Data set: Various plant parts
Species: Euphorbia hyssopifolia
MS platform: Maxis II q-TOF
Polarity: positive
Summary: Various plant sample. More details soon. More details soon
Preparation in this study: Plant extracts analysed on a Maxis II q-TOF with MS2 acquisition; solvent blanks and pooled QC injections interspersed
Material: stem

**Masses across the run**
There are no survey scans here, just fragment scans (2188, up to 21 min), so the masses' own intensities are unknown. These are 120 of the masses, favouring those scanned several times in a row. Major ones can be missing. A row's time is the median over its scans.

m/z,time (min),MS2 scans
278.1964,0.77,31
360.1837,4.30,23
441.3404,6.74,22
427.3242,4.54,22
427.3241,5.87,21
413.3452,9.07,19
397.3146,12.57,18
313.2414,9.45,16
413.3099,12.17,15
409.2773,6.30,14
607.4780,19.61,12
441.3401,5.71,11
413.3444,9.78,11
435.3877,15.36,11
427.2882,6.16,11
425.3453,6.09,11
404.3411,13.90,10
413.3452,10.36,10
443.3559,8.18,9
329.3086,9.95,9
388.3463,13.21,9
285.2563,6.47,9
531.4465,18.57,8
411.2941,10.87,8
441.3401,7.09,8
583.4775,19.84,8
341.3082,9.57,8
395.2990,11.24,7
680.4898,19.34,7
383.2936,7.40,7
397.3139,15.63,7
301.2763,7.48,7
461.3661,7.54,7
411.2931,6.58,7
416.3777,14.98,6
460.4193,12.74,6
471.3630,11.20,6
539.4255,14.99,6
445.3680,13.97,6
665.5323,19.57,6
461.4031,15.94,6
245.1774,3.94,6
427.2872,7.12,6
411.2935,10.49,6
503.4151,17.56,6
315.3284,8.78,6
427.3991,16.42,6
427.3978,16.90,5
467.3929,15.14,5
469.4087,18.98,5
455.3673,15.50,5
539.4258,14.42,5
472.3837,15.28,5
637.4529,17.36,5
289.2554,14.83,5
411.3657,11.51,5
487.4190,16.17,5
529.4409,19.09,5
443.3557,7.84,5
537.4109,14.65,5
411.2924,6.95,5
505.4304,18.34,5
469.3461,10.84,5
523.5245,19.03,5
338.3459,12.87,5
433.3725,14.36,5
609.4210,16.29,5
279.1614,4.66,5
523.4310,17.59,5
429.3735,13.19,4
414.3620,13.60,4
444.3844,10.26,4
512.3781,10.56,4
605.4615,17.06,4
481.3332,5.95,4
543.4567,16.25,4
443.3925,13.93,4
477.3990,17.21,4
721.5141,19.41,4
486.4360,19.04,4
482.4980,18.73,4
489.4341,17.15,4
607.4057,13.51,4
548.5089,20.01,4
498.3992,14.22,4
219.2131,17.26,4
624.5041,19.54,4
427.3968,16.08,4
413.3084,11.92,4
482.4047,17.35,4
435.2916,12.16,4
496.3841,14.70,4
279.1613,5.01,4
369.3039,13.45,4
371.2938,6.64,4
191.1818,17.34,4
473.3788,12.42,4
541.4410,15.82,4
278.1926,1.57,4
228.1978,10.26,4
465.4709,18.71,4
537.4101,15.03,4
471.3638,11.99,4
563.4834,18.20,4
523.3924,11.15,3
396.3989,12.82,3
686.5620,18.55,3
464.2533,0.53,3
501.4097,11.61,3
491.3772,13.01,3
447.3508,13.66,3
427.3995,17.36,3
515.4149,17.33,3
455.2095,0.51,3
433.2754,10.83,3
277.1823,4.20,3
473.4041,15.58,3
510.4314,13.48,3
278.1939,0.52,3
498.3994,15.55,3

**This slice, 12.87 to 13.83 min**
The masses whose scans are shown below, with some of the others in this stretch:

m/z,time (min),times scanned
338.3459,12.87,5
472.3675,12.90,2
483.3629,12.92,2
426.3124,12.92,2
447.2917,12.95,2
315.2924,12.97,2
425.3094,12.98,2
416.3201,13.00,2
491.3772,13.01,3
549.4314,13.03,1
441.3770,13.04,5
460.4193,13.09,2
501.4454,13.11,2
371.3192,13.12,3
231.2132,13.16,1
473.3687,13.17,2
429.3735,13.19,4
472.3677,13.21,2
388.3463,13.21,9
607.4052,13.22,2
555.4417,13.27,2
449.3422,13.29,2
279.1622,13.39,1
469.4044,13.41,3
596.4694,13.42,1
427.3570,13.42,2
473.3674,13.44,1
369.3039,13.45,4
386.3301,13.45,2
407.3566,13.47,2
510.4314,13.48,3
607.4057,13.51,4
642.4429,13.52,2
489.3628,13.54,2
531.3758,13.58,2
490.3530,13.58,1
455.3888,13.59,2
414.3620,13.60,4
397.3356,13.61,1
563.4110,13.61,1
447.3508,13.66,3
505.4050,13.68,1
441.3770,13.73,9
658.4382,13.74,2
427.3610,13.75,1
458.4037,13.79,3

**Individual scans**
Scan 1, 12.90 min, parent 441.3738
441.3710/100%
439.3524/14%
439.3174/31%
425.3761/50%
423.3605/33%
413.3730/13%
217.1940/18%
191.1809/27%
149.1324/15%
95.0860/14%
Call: Ion formula C30H49O2+; adduct and structure open. (p = 0.99).
Assigned peaks: 441.3710 C30H49O2+ precursor | 423.3605 C30H47O+ (H2O lost) | 413.3730 C29H49O+ (CO lost) | 217.1940 C16H25+ | 191.1809 C14H23+ | 95.0860 C7H11+

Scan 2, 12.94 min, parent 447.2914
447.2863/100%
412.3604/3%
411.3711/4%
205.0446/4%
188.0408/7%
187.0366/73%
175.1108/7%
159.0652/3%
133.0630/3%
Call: Best ion formula, uncertain: C28H40NaO3+. (p = 0.51).
Assigned peaks: 447.2863 C28H40NaO3+ precursor | 187.0366 C9H8NaO3+

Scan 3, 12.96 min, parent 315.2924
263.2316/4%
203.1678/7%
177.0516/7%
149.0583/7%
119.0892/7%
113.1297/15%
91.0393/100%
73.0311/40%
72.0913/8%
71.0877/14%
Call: Ion C19H39O3+, likely [M+H]+ of C19H38O3; structure open. A better scan would help confirm this. (p = 0.77).
Assigned peaks: 91.0393 C3H7O3+

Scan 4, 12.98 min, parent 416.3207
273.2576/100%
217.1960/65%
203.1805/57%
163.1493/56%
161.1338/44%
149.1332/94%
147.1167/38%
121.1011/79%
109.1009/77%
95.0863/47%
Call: Ion formula C26H42NO3+; adduct and structure open. (p = 0.99).
Assigned peaks: 273.2576 C20H33+ | 217.1960 C16H25+ | 203.1805 C15H23+ | 163.1493 C12H19+ | 161.1338 C12H17+ | 109.1009 C8H13+ | 95.0863 C7H11+

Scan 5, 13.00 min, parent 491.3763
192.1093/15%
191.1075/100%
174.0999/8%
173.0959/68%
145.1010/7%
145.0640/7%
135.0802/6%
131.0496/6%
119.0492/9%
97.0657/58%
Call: Best ion formula, uncertain: C30H51O5+. (p = 0.64).
Assigned peaks: 191.1075 C12H15O2+ | 173.0959 C12H13O+ | 145.1010 C11H13+ | 145.0640 C10H9O+ | 135.0802 C9H11O+ | 131.0496 C9H7O+ | 119.0492 C8H7O+ | 97.0657 C6H9O+

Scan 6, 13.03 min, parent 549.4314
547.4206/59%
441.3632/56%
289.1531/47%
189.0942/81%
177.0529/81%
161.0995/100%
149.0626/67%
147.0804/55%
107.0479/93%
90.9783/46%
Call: No formula scored well. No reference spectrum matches.

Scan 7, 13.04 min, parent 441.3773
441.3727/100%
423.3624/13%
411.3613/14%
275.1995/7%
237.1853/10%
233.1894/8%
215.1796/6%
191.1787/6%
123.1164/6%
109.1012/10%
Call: Ion formula C30H49O2+; adduct and structure open. (p = 1.00).
Assigned peaks: 441.3727 C30H49O2+ precursor | 423.3624 C30H47O+ (H2O lost) | 411.3613 C29H47O+ (CH2O lost) | 275.1995 C18H27O2+ | 237.1853 C15H25O2+ | 233.1894 C16H25O+ | 215.1796 C16H23+ | 191.1787 C14H23+ | 109.1012 C8H13+

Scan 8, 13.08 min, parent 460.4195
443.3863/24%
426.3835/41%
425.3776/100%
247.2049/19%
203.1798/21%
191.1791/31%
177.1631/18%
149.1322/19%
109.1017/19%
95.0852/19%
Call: Ion C30H54NO2+, likely [M+NH4]+ of C30H50O2; structure open. (p = 0.96).
Assigned peaks: 443.3863 C30H51O2+ (NH3 lost) | 425.3776 C30H49O+ (H2O + NH3 lost) | 247.2049 C17H27O+ | 203.1798 C15H23+ | 191.1791 C14H23+ | 177.1631 C13H21+ | 109.1017 C8H13+ | 95.0852 C7H11+

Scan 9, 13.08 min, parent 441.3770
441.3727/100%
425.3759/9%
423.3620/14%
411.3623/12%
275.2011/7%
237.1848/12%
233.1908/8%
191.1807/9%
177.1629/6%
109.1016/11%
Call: Ion formula C30H49O2+; adduct and structure open. (p = 1.00).
Assigned peaks: 441.3727 C30H49O2+ precursor | 423.3620 C30H47O+ (H2O lost) | 411.3623 C29H47O+ (CH2O lost) | 275.2011 C18H27O2+ | 237.1848 C15H25O2+ | 233.1908 C16H25O+ | 191.1807 C14H23+ | 177.1629 C13H21+ | 109.1016 C8H13+

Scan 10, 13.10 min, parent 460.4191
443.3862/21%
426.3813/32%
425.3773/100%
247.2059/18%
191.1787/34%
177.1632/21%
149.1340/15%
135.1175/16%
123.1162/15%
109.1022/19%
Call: Ion C30H54NO2+, likely [M+NH4]+ of C30H50O2; structure open. (p = 0.96).
Assigned peaks: 443.3862 C30H51O2+ (NH3 lost) | 425.3773 C30H49O+ (H2O + NH3 lost) | 247.2059 C17H27O+ | 191.1787 C14H23+ | 177.1632 C13H21+ | 135.1175 C10H15+ | 109.1022 C8H13+

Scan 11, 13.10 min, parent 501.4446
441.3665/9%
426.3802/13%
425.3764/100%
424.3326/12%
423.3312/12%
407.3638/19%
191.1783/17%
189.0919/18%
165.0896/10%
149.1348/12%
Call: Candidate ion formulas, none certain: C32H57N2O2+, score 0.11. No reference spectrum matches.

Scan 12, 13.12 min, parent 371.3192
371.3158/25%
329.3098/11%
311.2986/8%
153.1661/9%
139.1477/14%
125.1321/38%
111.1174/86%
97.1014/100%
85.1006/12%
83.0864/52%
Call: Ion C22H43O4+, likely [M+H]+ of C22H42O4; structure open. (p = 0.99).
Assigned peaks: 371.3158 C22H43O4+ precursor | 139.1477 C10H19+ | 125.1321 C9H17+ | 111.1174 C8H15+ | 97.1014 C7H13+ | 85.1006 C6H13+ | 83.0864 C6H11+

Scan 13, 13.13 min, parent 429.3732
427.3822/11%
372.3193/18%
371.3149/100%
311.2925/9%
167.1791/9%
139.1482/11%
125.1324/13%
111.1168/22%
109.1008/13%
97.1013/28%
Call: Best ion formula, uncertain: C24H49N2O4+. (p = 0.51).
Assigned peaks: 371.3149 C22H43O4+ (C2H6N2 lost) | 311.2925 C20H39O2+ | 167.1791 C12H23+ | 139.1482 C10H19+ | 125.1324 C9H17+ | 111.1168 C8H15+ | 109.1008 C8H13+ | 97.1013 C7H13+

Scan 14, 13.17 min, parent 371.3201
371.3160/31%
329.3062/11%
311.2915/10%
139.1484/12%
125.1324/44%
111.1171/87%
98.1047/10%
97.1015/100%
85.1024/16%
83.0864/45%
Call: Ion C22H43O4+, likely [M+H]+ of C22H42O4; structure open. (p = 0.99).
Assigned peaks: 371.3160 C22H43O4+ precursor | 329.3062 C20H41O3+ (C2H2O lost) | 311.2915 C20H39O2+ (C2H4O2 lost) | 139.1484 C10H19+ | 125.1324 C9H17+ | 111.1171 C8H15+ | 97.1015 C7H13+ | 85.1024 C6H13+ | 83.0864 C6H11+

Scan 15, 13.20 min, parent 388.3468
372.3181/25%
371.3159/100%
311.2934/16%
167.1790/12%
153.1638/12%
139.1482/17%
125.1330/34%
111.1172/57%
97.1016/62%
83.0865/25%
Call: Ion C22H46NO4+, likely [M+NH4]+ of C22H42O4; structure open. (p = 0.99).
Assigned peaks: 371.3159 C22H43O4+ (NH3 lost) | 311.2934 C20H39O2+ (C2H7NO2 lost) | 167.1790 C12H23+ | 153.1638 C11H21+ | 139.1482 C10H19+ | 125.1330 C9H17+ | 111.1172 C8H15+ | 97.1016 C7H13+ | 83.0865 C6H11+

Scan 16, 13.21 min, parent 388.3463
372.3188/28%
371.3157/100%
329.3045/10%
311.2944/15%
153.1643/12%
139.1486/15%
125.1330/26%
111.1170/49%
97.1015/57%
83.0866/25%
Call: Ion C22H46NO4+, likely [M+NH4]+ of C22H42O4; structure open. (p = 0.99).
Assigned peaks: 371.3157 C22H43O4+ (NH3 lost) | 329.3045 C20H41O3+ (C2H5NO lost) | 311.2944 C20H39O2+ (C2H7NO2 lost) | 153.1643 C11H21+ | 139.1486 C10H19+ | 125.1330 C9H17+ | 111.1170 C8H15+ | 97.1015 C7H13+ | 83.0866 C6H11+

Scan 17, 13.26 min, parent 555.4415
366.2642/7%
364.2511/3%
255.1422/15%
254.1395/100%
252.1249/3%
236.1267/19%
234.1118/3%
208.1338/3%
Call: Best ion formula, uncertain: C31H59N2O6+. (p = 0.51).
Assigned peaks: 366.2642 C21H36NO4+ | 254.1395 C13H20NO4+ | 236.1267 C13H18NO3+

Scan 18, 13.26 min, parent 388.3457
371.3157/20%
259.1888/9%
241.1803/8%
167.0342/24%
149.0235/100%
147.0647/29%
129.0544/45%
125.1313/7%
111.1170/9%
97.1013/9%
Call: Ion formula C22H46NO4+; adduct and structure open.

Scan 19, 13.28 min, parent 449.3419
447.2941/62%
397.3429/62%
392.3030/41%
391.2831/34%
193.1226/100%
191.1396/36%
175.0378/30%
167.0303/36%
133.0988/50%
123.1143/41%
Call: Best ion formula, uncertain: C29H46NaO2+. This ion alone may not settle the call.

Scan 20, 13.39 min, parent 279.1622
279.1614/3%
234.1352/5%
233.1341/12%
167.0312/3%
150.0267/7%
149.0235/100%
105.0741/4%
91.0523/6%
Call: Ion C16H23O4+, likely [M+H]+ of C16H22O4; structure open. A better scan would help confirm this. (p = 0.85).
Candidates for C16H22O4 [M+H]+, with the chance of each: Dibutyl phthalate, CCCCOC(=O)c1ccccc1C(=O)OCCCC, p=0.09 | Diisobutyl phthalate, CC(C)COC(=O)c1ccccc1C(=O)OCC(C)C, p=0.04 | Octyl hydrogen phthalate, CCCCCCCCOC(=O)c1ccccc1C(=O)O, p=0.03 | not listed, p=0.84
Assigned peaks: 279.1614 C16H23O4+ precursor | 149.0235 C8H5O3+ | 91.0523 C7H7+

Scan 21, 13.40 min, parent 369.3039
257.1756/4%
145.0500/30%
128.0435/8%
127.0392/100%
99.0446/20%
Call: Ion C22H41O4+, likely [M+H]+ of C22H40O4; structure open. (p = 0.74).
Assigned peaks: 145.0500 C6H9O4+ | 127.0392 C6H7O3+ | 99.0446 C5H7O2+

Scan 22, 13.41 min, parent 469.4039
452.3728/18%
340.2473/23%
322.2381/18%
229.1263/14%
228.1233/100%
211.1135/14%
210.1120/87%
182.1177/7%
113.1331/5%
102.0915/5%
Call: Ion formula C32H53O2+; adduct and structure open. A better scan would help confirm this. Some main peaks are unassigned, so the spectrum may be mixed.

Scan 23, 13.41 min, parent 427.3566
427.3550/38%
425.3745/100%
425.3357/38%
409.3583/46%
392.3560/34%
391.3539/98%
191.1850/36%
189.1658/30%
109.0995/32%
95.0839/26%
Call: Best ion formula, uncertain: C29H47O2+.

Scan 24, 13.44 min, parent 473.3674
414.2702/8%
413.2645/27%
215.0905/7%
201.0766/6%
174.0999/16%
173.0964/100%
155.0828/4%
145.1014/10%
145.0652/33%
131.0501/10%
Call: Candidate ion formulas, none certain: C24H49N4O5+, score 0.17. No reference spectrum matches.

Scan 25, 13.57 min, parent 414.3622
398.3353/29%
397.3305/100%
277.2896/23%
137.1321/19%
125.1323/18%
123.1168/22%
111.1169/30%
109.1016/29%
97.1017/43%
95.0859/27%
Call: Ion C24H48NO4+, likely [M+NH4]+ of C24H44O4; structure open. (p = 0.99).
Assigned peaks: 397.3305 C24H45O4+ (NH3 lost) | 277.2896 C20H37+ | 137.1321 C10H17+ | 125.1323 C9H17+ | 111.1169 C8H15+ | 109.1016 C8H13+ | 97.1017 C7H13+ | 95.0859 C7H11+

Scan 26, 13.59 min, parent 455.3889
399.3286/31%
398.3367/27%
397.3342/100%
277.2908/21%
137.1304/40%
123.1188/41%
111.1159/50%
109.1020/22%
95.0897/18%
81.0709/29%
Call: Ion formula C31H51O2+; adduct and structure open. A better scan would help confirm this. (p = 0.90).
Assigned peaks: 399.3286 C27H43O2+ (C4H8 lost) | 277.2908 C20H37+ | 111.1159 C8H15+ | 109.1020 C8H13+ | 81.0709 C6H9+

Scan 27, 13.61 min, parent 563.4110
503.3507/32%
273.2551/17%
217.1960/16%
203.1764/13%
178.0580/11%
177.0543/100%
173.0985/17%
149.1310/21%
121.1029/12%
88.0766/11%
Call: Best ion formula, uncertain: C37H55O4+. (p = 0.58).
Assigned peaks: 503.3507 C34H47O3+ (C3H8O lost) | 273.2551 C20H33+ | 217.1960 C16H25+ | 177.0543 C10H9O3+

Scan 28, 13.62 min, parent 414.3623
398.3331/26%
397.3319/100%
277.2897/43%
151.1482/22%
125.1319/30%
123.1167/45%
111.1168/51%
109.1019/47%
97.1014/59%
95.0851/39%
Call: Ion C24H48NO4+, likely [M+NH4]+ of C24H44O4; structure open. (p = 0.99).
Assigned peaks: 397.3319 C24H45O4+ (NH3 lost) | 277.2897 C20H37+ | 151.1482 C11H19+ | 125.1319 C9H17+ | 111.1168 C8H15+ | 109.1019 C8H13+ | 97.1014 C7H13+ | 95.0851 C7H11+

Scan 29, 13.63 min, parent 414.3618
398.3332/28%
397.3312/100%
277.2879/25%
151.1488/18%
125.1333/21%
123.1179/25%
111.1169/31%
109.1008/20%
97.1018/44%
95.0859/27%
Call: Ion C24H48NO4+, likely [M+NH4]+ of C24H44O4; structure open. (p = 0.98).
Assigned peaks: 397.3312 C24H45O4+ (NH3 lost) | 277.2879 C20H37+ | 151.1488 C11H19+ | 125.1333 C9H17+ | 111.1169 C8H15+ | 109.1008 C8H13+ | 97.1018 C7H13+ | 95.0859 C7H11+

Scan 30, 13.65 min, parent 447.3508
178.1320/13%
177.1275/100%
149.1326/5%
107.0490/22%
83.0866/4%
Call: Best ion formula, uncertain: C28H47O4+. (p = 0.56).
Assigned peaks: 177.1275 C12H17O+ | 107.0490 C7H7O+

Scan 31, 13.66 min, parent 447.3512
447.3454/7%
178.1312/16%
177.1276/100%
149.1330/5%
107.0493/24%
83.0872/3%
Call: Best ion formula, uncertain: C28H47O4+. (p = 0.56).
Assigned peaks: 447.3454 C28H47O4+ precursor | 177.1276 C12H17O+ | 107.0493 C7H7O+

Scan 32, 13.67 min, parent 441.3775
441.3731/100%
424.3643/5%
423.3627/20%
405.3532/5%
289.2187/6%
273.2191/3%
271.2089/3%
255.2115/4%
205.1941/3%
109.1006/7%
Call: Ion formula C30H49O2+; adduct and structure open. A better scan would help confirm this. (p = 0.96).
Assigned peaks: 441.3731 C30H49O2+ precursor | 423.3627 C30H47O+ (H2O lost) | 405.3532 C30H45+ (2 H2O lost) | 289.2187 C19H29O2+ | 273.2191 C19H29O+ | 271.2089 C19H27O+ | 255.2115 C19H27+ | 205.1941 C15H25+ | 109.1006 C8H13+

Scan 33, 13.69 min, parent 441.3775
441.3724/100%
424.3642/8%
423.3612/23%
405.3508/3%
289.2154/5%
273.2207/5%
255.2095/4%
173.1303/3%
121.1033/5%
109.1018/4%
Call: Ion formula C30H49O2+; adduct and structure open. A better scan would help confirm this. (p = 0.97).
Candidates, with the chance of each: Protopanaxatriol, CC(C)=CCCC(C)(O)C1CCC2(C)C1C(O)CC1C3(C)CCC(O)C(C)(C)C3C(O)CC12C as [M+H-2H2O]+, p=0.06 | CC(CCC1OC1(C)C)C1CCC2(C)C3CCC4C(C)(C)C(=O)CCC45CC35CCC12C as [M+H]+, p=0.05 | CC(CC=CC(C)(C)O)C1CCC2(C)C3CCC4C(C)(C)C(=O)CCC45CC35CCC12C as [M+H]+, p=0.04 | not listed, p=0.85
Assigned peaks: 441.3724 C30H49O2+ precursor | 423.3612 C30H47O+ (H2O lost) | 405.3508 C30H45+ (2 H2O lost) | 289.2154 C19H29O2+ | 273.2207 C19H29O+ | 255.2095 C19H27+ | 109.1018 C8H13+

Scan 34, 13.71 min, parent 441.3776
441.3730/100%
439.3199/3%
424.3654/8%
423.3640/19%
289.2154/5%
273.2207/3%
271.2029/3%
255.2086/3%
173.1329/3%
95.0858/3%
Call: Ion formula C30H49O2+; adduct and structure open. A better scan would help confirm this. (p = 0.92).
Candidates, with the chance of each: Protopanaxatriol, CC(C)=CCCC(C)(O)C1CCC2(C)C1C(O)CC1C3(C)CCC(O)C(C)(C)C3C(O)CC12C as [M+H-2H2O]+, p=0.06 | CC(CCC1OC1(C)C)C1CCC2(C)C3CCC4C(C)(C)C(=O)CCC45CC35CCC12C as [M+H]+, p=0.04 | CC(CC=CC(C)(C)O)C1CCC2(C)C3CCC4C(C)(C)C(=O)CCC45CC35CCC12C as [M+H]+, p=0.03 | not listed, p=0.87
Assigned peaks: 441.3730 C30H49O2+ precursor | 423.3640 C30H47O+ (H2O lost) | 289.2154 C19H29O2+ | 273.2207 C19H29O+ | 271.2029 C19H27O+ | 255.2086 C19H27+ | 173.1329 C13H17+ | 95.0858 C7H11+

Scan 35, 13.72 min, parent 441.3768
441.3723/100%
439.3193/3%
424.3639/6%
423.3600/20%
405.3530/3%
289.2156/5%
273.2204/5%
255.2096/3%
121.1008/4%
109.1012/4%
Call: Ion formula C30H49O2+; adduct and structure open. A better scan would help confirm this. (p = 0.91).
Assigned peaks: 441.3723 C30H49O2+ precursor | 423.3600 C30H47O+ (H2O lost) | 405.3530 C30H45+ (2 H2O lost) | 289.2156 C19H29O2+ | 273.2204 C19H29O+ | 255.2096 C19H27+ | 109.1012 C8H13+

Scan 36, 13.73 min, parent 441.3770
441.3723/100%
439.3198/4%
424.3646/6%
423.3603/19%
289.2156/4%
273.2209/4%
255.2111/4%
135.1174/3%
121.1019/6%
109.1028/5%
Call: Ion formula C30H49O2+; adduct and structure open. A better scan would help confirm this. (p = 0.98).
Candidates, with the chance of each: Protopanaxatriol, CC(C)=CCCC(C)(O)C1CCC2(C)C1C(O)CC1C3(C)CCC(O)C(C)(C)C3C(O)CC12C as [M+H-2H2O]+, p=0.06 | CC(CCC1OC1(C)C)C1CCC2(C)C3CCC4C(C)(C)C(=O)CCC45CC35CCC12C as [M+H]+, p=0.05 | CC(CC=CC(C)(C)O)C1CCC2(C)C3CCC4C(C)(C)C(=O)CCC45CC35CCC12C as [M+H]+, p=0.04 | not listed, p=0.85
Assigned peaks: 441.3723 C30H49O2+ precursor | 423.3603 C30H47O+ (H2O lost) | 289.2156 C19H29O2+ | 273.2209 C19H29O+ | 255.2111 C19H27+ | 135.1174 C10H15+ | 109.1028 C8H13+

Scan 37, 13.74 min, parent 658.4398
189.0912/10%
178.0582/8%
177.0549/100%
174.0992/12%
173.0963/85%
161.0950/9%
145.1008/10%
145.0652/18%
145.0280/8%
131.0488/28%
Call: Ion C38H60NO8+, likely [M+NH4]+ of C38H56O8; structure open. (p = 0.74).
Assigned peaks: 189.0912 C12H13O2+ | 177.0549 C10H9O3+ | 173.0963 C12H13O+ | 161.0950 C11H13O+ | 145.1008 C11H13+ | 145.0652 C10H9O+ | 145.0280 C9H5O2+ | 131.0488 C9H7O+

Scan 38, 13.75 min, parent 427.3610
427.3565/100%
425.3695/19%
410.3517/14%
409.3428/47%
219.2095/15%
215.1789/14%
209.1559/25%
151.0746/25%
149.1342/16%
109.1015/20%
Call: Ion C29H47O2+, likely [M+H]+ of C29H46O2; structure open. (p = 0.83).
Assigned peaks: 427.3565 C29H47O2+ precursor | 409.3428 C29H45O+ (H2O lost) | 219.2095 C16H27+ | 215.1789 C16H23+ | 209.1559 C13H21O2+ | 151.0746 C9H11O2+ | 109.1015 C8H13+

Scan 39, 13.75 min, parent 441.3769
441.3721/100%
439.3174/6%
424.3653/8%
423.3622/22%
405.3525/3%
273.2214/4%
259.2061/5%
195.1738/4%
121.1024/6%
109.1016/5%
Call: Ion formula C30H49O2+; adduct and structure open. A better scan would help confirm this. (p = 0.94).
Assigned peaks: 441.3721 C30H49O2+ precursor | 423.3622 C30H47O+ (H2O lost) | 405.3525 C30H45+ (2 H2O lost) | 273.2214 C19H29O+ | 259.2061 C18H27O+ | 195.1738 C13H23O+ | 109.1016 C8H13+

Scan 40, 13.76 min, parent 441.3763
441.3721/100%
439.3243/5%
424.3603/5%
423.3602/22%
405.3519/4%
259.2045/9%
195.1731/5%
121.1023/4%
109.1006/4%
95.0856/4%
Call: Ion formula C30H49O2+; adduct and structure open. (p = 0.96).
Assigned peaks: 441.3721 C30H49O2+ precursor | 423.3602 C30H47O+ (H2O lost) | 405.3519 C30H45+ (2 H2O lost) | 259.2045 C18H27O+ | 195.1731 C13H23O+ | 109.1006 C8H13+ | 95.0856 C7H11+

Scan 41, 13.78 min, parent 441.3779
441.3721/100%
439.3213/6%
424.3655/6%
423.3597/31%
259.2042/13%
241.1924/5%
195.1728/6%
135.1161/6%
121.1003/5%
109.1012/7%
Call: Ion formula C30H49O2+; adduct and structure open. A better scan would help confirm this. (p = 0.97).
Candidates, with the chance of each: Karounidiol, CC1(CO)CCC2(C)CCC3(C)C4=CCC5C(C)(CCC(O)C5(C)C)C4=CCC3(C)C2C1 as [M+H]+, p=0.07 | C=C1C=C2C3CC(C)(C)CCC3(CO)CCC2C2(C)CCC3C(C)(C)C(O)CCC3(C)C12 as [M+H]+, p=0.04 | Protopanaxatriol, CC(C)=CCCC(C)(O)C1CCC2(C)C1C(O)CC1C3(C)CCC(O)C(C)(C)C3C(O)CC12C as [M+H-2H2O]+, p=0.03 | not listed, p=0.86
Assigned peaks: 441.3721 C30H49O2+ precursor | 423.3597 C30H47O+ (H2O lost) | 259.2042 C18H27O+ | 241.1924 C18H25+ | 195.1728 C13H23O+ | 135.1161 C10H15+ | 109.1012 C8H13+

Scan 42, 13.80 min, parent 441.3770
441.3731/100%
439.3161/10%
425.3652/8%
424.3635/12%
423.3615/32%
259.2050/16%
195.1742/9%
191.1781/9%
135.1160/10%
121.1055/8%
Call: Ion formula C30H49O2+; adduct and structure open. (p = 0.96).
Assigned peaks: 423.3615 C30H47O+ (H2O lost) | 259.2050 C18H27O+ | 195.1742 C13H23O+ | 191.1781 C14H23+ | 135.1160 C10H15+

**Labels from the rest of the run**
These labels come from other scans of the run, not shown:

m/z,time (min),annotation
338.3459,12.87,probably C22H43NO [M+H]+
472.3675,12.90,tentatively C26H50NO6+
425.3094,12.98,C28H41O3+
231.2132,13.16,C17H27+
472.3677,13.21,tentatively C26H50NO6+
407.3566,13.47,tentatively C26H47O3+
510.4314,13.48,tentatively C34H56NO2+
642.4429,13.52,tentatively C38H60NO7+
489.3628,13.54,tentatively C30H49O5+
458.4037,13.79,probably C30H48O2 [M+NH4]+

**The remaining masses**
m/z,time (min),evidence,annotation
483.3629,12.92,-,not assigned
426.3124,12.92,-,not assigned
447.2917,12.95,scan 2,tentatively C28H40NaO3+
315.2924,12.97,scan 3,probably C19H38O3 [M+H]+
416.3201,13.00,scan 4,C26H42NO3+
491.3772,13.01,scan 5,tentatively C30H51O5+
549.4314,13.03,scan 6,not assigned
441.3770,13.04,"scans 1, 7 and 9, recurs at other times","C30H49O2+ (perhaps background, or a peak's tail)"
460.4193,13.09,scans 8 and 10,probably C30H50O2 [M+NH4]+
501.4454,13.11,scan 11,not assigned
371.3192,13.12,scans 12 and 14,probably C22H42O4 [M+H]+
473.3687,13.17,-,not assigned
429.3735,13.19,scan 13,tentatively C24H49N2O4+
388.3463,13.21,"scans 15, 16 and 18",probably C22H42O4 [M+NH4]+
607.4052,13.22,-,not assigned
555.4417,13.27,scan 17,tentatively C31H59N2O6+
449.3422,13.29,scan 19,tentatively C29H46NaO2+
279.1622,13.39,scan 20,probably C16H22O4 [M+H]+
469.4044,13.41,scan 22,probably C32H53O2+ (the spectrum may be mixed)
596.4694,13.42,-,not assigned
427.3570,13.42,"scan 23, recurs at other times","tentatively C29H47O2+ (perhaps background, or a peak's tail)"
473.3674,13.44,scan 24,not assigned
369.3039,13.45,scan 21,probably C22H40O4 [M+H]+
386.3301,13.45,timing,probably [M+NH4]+ of the molecule that gives 369.3039 (C22H40O4)
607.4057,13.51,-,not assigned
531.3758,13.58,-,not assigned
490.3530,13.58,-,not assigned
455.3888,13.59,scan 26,probably C31H51O2+
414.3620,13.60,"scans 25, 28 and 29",probably C24H44O4 [M+NH4]+
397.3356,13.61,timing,probably [M+H]+ of the molecule that gives 414.3620 (C24H44O4)
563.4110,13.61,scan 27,tentatively C37H55O4+
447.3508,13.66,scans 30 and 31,tentatively C28H47O4+
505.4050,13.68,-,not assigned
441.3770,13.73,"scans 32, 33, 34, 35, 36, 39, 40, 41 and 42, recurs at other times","probably C30H49O2+ (perhaps background, or a peak's tail)"
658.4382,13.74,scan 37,probably C38H56O8 [M+NH4]+
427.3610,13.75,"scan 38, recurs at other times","probably C29H46O2 [M+H]+ (perhaps background, or a peak's tail)"

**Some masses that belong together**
- At 13.45 min, 2 masses probably come from one molecule, C22H40O4: 369.3039 [M+H]+ and 386.3301 [M+NH4]+.
- At 13.60 min, 2 masses probably come from one molecule, C24H44O4: 414.3620 [M+NH4]+ and 397.3356 [M+H]+.